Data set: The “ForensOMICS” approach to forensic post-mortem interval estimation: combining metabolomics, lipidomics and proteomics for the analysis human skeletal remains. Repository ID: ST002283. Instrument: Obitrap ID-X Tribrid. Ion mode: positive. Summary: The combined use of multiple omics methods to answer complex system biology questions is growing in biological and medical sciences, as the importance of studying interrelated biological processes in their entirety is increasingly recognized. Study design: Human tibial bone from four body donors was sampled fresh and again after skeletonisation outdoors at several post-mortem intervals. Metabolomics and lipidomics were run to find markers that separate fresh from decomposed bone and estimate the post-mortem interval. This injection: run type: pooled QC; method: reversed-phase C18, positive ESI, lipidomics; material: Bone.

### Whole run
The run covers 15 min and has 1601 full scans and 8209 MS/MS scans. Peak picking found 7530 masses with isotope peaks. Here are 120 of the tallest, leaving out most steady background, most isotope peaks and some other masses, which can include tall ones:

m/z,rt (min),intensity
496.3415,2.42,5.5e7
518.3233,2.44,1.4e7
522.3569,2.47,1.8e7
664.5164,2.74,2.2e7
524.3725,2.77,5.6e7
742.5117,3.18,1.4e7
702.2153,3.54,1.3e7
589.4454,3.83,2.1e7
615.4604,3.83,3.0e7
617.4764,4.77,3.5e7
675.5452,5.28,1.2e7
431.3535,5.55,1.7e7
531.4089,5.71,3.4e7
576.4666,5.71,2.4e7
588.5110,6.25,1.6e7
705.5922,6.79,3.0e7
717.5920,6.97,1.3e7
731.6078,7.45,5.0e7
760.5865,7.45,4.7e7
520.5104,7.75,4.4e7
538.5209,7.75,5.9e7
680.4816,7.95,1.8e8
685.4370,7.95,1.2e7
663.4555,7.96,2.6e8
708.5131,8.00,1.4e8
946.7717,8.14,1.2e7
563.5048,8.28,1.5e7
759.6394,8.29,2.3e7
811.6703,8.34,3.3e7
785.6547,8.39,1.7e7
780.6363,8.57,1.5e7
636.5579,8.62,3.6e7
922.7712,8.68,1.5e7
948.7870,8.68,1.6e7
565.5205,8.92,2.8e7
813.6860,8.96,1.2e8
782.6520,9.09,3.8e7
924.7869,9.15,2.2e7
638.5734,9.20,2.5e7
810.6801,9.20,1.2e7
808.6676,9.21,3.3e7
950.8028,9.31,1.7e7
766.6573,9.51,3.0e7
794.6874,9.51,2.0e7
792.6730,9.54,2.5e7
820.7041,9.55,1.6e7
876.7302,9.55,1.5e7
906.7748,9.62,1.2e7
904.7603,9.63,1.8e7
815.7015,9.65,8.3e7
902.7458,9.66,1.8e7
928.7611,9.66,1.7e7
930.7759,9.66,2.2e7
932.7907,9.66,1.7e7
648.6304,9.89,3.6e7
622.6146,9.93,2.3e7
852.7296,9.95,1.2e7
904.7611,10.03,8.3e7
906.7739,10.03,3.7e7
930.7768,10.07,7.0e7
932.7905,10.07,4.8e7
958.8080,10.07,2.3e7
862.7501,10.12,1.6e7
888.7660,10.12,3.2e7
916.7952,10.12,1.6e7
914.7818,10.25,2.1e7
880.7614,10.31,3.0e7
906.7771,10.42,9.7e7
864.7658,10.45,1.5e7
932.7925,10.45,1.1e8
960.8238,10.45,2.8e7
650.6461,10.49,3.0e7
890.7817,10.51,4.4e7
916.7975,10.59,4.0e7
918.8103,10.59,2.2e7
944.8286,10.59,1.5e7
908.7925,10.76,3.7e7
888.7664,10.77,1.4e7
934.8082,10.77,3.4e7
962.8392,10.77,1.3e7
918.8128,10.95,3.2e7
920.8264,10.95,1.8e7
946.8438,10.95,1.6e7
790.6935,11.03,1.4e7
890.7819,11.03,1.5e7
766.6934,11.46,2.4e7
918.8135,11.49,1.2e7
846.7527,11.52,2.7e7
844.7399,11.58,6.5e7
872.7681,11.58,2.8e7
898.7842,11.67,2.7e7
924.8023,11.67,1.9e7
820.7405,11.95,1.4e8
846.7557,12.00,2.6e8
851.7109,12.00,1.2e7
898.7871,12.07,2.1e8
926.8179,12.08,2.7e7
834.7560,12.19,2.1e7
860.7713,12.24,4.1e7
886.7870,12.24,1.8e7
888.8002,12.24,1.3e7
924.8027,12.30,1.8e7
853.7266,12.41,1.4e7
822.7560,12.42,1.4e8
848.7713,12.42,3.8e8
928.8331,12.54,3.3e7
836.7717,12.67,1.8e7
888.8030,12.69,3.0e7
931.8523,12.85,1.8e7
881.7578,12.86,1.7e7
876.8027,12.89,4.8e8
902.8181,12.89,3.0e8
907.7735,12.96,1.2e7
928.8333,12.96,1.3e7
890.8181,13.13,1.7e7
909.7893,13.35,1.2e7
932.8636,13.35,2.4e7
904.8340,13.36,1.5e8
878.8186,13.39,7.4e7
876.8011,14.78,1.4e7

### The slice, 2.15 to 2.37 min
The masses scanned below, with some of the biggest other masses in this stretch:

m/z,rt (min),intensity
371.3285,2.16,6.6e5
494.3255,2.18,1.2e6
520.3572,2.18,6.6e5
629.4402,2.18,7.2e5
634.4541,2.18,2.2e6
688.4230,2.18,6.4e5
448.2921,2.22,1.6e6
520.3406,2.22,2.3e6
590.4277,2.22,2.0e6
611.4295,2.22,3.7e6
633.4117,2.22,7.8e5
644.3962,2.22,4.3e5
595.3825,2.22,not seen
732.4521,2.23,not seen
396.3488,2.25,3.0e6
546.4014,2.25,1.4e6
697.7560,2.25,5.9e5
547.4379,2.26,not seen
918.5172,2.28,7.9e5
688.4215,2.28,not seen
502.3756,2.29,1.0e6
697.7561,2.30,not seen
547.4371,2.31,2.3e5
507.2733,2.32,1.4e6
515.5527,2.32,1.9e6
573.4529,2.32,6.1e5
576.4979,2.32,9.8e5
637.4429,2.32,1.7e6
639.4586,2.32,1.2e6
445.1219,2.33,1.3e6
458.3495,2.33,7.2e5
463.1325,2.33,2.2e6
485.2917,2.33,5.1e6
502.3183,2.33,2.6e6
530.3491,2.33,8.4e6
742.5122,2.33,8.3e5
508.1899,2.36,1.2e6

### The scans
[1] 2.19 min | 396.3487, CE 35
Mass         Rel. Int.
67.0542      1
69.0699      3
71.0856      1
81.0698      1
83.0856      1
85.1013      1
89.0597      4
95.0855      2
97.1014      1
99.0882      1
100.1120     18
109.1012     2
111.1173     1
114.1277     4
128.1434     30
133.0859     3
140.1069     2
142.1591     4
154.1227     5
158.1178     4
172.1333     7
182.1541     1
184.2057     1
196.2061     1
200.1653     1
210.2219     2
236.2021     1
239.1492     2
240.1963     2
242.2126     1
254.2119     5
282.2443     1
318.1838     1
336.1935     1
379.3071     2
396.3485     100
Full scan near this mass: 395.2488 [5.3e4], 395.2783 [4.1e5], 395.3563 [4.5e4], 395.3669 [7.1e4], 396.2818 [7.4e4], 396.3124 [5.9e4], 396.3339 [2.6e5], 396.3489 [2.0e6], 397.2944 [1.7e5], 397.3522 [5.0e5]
The ion is best explained as C24H46NO3+.

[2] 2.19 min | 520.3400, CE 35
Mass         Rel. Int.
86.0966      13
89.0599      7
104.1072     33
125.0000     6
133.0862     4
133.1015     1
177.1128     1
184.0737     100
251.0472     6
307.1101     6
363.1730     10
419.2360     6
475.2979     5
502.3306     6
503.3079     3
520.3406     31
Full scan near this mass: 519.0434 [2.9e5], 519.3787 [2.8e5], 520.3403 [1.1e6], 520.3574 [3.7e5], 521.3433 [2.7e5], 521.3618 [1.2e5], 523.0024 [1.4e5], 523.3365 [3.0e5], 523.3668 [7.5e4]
Lipid: LPC 18:2 (C26H50NO7P, [M+H]+). The chain is known only by its carbons and double bonds.

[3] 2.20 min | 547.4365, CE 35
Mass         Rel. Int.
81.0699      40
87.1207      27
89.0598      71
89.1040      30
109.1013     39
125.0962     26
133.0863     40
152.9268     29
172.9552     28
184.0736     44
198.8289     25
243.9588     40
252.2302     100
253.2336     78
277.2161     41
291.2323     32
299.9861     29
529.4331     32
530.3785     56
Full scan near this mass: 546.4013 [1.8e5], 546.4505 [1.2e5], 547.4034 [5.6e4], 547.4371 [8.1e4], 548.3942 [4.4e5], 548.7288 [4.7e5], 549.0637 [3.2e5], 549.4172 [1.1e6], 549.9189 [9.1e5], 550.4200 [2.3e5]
Fragments with one fitting formula: 125.0962 C8H13O+, 109.1013 C8H13+, 89.0598 C4H9O2+, 81.0699 C6H9+. Often a marker: 89.0598 (polyethylene glycol unit); isomers are possible.

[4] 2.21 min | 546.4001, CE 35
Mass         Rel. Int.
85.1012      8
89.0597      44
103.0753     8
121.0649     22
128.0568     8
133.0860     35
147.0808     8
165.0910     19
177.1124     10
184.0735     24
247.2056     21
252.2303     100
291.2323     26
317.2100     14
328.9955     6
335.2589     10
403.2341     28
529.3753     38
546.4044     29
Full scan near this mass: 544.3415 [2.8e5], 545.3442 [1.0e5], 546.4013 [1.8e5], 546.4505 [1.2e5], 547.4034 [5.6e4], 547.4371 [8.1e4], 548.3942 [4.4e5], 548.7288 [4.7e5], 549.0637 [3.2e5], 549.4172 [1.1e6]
Composition C29H56NO8+; not identified further. Estimated probability 0.99.

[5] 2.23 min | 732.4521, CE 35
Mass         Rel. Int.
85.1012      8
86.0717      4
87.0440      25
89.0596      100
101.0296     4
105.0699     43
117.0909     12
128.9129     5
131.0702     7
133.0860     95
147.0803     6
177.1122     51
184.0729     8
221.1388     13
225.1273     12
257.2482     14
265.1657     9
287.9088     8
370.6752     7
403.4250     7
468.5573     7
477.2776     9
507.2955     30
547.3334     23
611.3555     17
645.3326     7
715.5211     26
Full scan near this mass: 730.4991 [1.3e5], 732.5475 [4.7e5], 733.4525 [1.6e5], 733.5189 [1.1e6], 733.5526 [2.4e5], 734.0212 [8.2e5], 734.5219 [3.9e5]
Fragments with one fitting formula: 117.0909 C6H13O2+, 105.0699 C8H9+, 89.0596 C4H9O2+, 87.0440 C4H7O2+, 85.1012 C6H13+. Often a marker: 89.0596 (polyethylene glycol unit); isomers are possible.

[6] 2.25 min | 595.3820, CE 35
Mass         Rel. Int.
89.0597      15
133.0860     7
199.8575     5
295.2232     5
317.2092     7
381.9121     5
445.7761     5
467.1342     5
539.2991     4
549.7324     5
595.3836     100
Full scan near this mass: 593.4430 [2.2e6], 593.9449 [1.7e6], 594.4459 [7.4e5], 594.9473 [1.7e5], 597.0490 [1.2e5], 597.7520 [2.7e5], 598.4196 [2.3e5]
[M+Na]+ of C31H56O9; a weak lead is CCCCCCCCCc1ccc(OCCOCCOCCOCCOCCOCCOCCOCCO)cc1 or something close to it. This ion alone may not settle the call. Estimated probability 0.51.

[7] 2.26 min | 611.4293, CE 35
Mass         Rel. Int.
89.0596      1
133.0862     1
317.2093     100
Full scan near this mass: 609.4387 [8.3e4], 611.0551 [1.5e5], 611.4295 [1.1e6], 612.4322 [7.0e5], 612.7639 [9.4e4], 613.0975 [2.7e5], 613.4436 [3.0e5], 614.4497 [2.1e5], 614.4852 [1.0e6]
Tentative composition C36H60NaO6+. This ion alone may not settle the call. Estimated probability 0.68.

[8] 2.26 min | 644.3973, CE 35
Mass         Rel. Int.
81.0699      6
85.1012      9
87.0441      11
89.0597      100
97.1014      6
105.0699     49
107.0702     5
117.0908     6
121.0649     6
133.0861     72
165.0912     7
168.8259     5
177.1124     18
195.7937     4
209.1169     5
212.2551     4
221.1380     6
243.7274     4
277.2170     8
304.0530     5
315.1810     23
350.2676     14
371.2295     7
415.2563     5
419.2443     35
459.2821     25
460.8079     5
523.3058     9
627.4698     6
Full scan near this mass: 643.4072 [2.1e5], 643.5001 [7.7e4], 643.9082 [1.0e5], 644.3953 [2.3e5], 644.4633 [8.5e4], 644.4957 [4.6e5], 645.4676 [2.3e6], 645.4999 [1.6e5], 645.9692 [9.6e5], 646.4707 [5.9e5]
Fragments with one fitting formula: 105.0699 C8H9+, 97.1014 C7H13+, 89.0597 C4H9O2+, 87.0441 C4H7O2+, 85.1012 C6H13+. Often a marker: 89.0597 (polyethylene glycol unit); isomers are possible. The spectrum may be mixed.

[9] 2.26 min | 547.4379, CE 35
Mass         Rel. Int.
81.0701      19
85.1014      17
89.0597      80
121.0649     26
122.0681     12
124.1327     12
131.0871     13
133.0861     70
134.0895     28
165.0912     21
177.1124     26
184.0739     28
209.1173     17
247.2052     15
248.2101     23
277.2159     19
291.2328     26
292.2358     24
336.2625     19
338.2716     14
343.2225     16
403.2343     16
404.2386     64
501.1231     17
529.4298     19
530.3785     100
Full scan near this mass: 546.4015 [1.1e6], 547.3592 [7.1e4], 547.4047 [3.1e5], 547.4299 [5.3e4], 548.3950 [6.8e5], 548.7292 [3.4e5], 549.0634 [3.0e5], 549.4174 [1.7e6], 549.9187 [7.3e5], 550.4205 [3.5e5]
Fragments with one fitting formula: 121.0649 C8H9O+, 89.0597 C4H9O2+, 85.1014 C6H13+, 81.0701 C6H9+. Often a marker: 89.0597 (polyethylene glycol unit); isomers are possible.

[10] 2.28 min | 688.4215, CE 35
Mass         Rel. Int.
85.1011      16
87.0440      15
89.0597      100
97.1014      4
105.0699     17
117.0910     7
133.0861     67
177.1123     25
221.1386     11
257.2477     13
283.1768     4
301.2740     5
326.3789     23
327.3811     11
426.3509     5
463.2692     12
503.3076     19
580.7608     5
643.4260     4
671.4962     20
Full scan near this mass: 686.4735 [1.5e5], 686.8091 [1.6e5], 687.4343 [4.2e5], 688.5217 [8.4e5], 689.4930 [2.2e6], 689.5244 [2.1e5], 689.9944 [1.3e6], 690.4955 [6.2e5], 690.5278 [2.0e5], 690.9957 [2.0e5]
Fragments with one fitting formula: 117.0910 C6H13O2+, 105.0699 C8H9+, 89.0597 C4H9O2+, 87.0440 C4H7O2+, 85.1011 C6H13+. Often a marker: 89.0597 (polyethylene glycol unit); isomers are possible.

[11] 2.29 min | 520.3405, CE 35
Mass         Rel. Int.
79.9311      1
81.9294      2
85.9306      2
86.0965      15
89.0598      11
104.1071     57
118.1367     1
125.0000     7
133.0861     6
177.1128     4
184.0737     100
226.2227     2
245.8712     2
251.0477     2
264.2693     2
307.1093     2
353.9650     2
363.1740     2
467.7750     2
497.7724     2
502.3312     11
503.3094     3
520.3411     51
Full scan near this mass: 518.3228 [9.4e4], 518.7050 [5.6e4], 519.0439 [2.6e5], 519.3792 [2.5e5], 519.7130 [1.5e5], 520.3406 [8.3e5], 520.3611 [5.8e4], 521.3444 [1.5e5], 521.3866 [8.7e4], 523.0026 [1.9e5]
Level 3: LPC 18:2 | C26H50NO7P | [M+H]+. The chain is known only by its carbons and double bonds.

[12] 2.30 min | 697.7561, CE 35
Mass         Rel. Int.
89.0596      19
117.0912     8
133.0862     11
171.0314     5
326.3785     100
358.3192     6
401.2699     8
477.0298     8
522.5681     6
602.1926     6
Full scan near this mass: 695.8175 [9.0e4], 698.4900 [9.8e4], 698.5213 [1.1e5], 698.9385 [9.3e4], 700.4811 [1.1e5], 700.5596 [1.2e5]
Fragments with one fitting formula: 117.0912 C6H13O2+, 89.0596 C4H9O2+. Often a marker: 89.0596 (polyethylene glycol unit); isomers are possible.

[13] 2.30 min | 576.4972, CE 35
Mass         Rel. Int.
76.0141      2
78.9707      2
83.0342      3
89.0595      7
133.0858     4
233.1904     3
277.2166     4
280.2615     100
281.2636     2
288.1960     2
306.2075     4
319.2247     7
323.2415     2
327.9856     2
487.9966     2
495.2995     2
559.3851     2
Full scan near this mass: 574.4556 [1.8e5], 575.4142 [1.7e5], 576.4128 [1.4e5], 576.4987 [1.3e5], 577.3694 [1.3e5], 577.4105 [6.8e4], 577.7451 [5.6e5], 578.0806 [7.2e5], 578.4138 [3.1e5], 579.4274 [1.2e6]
Fragments with one fitting formula: 89.0595 C4H9O2+. Candidate ion formulas, none certain: C34H67NNaO4+ 0.09. The spectrum may be mixed.

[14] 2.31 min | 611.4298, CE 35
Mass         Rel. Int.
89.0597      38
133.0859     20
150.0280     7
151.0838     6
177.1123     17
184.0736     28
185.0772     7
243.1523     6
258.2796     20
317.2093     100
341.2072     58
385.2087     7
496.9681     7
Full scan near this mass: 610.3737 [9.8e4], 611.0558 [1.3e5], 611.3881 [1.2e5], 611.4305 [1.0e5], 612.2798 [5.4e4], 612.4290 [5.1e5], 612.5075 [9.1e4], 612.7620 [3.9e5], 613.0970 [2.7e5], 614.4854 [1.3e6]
Fragments with one fitting formula: 89.0597 C4H9O2+. Often a marker: 89.0597 (polyethylene glycol unit); isomers are possible. The spectrum may be mixed.

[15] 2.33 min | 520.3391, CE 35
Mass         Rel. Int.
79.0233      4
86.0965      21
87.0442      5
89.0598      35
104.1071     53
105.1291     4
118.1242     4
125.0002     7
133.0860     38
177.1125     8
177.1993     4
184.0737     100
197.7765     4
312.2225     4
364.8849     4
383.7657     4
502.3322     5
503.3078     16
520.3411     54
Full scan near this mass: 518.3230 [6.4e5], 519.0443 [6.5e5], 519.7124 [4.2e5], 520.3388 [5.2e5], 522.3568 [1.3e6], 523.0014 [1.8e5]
LPC 18:2, C26H50NO7P, [M+H]+; lysophosphatidylcholine by its class-specific fragments.

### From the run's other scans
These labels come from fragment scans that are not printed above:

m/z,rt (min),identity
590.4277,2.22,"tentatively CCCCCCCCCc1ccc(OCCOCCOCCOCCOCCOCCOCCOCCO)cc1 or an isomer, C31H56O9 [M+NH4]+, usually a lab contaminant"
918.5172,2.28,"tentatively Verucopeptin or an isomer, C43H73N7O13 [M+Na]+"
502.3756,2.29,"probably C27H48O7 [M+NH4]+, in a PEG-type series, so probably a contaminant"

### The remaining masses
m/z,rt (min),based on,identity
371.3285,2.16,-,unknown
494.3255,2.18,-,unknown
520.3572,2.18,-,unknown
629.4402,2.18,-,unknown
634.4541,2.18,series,"likely an ethoxylated polymer, in a series with steps of C2H4O"
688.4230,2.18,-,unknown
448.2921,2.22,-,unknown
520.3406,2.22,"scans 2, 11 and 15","LPC 18:2, C26H50NO7P [M+H]+"
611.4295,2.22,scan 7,tentatively C36H60NaO6+
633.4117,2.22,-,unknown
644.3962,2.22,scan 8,unknown
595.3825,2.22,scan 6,"tentatively CCCCCCCCCc1ccc(OCCOCCOCCOCCOCCOCCOCCOCCO)cc1 or an isomer, C31H56O9 [M+Na]+, usually a lab contaminant (not in the survey scan, so doubtful)"
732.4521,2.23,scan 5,unknown
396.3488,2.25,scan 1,C24H46NO3+
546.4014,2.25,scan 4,"C29H56NO8+, in a PEG-type series, so probably a contaminant"
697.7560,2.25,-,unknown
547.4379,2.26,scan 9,unknown
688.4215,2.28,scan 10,unknown
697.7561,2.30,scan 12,unknown
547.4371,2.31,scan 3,unknown
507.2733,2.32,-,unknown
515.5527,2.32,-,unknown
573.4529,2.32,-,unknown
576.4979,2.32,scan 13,unknown
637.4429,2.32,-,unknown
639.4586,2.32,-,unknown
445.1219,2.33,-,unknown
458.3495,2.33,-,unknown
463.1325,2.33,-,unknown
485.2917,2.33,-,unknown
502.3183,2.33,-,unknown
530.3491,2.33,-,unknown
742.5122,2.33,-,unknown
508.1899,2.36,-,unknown